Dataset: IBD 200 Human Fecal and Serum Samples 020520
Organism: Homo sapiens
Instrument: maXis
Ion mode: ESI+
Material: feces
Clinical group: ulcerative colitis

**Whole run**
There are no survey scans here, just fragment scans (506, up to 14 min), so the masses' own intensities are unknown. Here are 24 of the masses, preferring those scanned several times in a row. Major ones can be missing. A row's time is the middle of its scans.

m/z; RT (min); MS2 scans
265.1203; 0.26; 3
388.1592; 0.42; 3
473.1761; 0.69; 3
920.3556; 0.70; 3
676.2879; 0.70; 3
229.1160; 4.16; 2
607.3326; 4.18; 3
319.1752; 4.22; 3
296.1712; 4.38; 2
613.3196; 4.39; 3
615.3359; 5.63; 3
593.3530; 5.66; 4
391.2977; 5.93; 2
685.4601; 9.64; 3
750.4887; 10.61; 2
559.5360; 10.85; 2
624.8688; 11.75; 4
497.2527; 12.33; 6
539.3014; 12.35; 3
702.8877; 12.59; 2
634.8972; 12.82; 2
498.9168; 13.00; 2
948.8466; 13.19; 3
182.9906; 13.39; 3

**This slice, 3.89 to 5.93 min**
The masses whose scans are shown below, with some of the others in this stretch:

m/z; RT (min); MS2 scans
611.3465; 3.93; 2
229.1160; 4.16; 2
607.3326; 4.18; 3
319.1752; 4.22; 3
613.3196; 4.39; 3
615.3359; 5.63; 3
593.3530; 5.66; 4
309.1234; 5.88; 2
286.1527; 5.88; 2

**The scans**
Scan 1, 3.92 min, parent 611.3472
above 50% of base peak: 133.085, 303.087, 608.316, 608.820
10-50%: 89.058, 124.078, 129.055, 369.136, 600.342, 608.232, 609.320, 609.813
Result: Tentative composition C33H47N4O7+. A better scan would help confirm this.

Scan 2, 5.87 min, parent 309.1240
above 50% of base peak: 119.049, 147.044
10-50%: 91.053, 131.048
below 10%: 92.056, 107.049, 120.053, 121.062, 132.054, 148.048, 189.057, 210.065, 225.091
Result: Tentative composition C18H17N2O3+. Confidence 0.51.
Peak formulas, by exact mass:
91.053 = C7H7+
107.049 = C7H7O+
119.049 = C8H7O+
131.048 = C9H7O+
147.044 = C9H7O2+
225.091 = C15H13O2+ (C3H4N2O lost)

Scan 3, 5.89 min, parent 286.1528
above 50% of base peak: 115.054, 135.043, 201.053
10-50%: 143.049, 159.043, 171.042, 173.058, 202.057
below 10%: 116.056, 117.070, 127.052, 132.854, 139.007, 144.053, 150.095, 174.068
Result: Tentative composition C16H20N3O2+. Confidence 0.65.
Peak formulas, by exact mass:
115.054 = C9H7+
117.070 = C9H9+
127.052 = C5H7N2O2+
135.043 = C8H7O2+
143.049 = C10H7O+
159.043 = C10H7O2+

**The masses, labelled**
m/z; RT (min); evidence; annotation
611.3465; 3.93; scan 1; tentatively C33H47N4O7+
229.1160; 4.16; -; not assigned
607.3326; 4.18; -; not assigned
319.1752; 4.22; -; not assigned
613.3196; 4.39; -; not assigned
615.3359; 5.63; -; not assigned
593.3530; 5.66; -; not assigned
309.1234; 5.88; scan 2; tentatively C18H17N2O3+
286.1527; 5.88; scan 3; tentatively C16H20N3O2+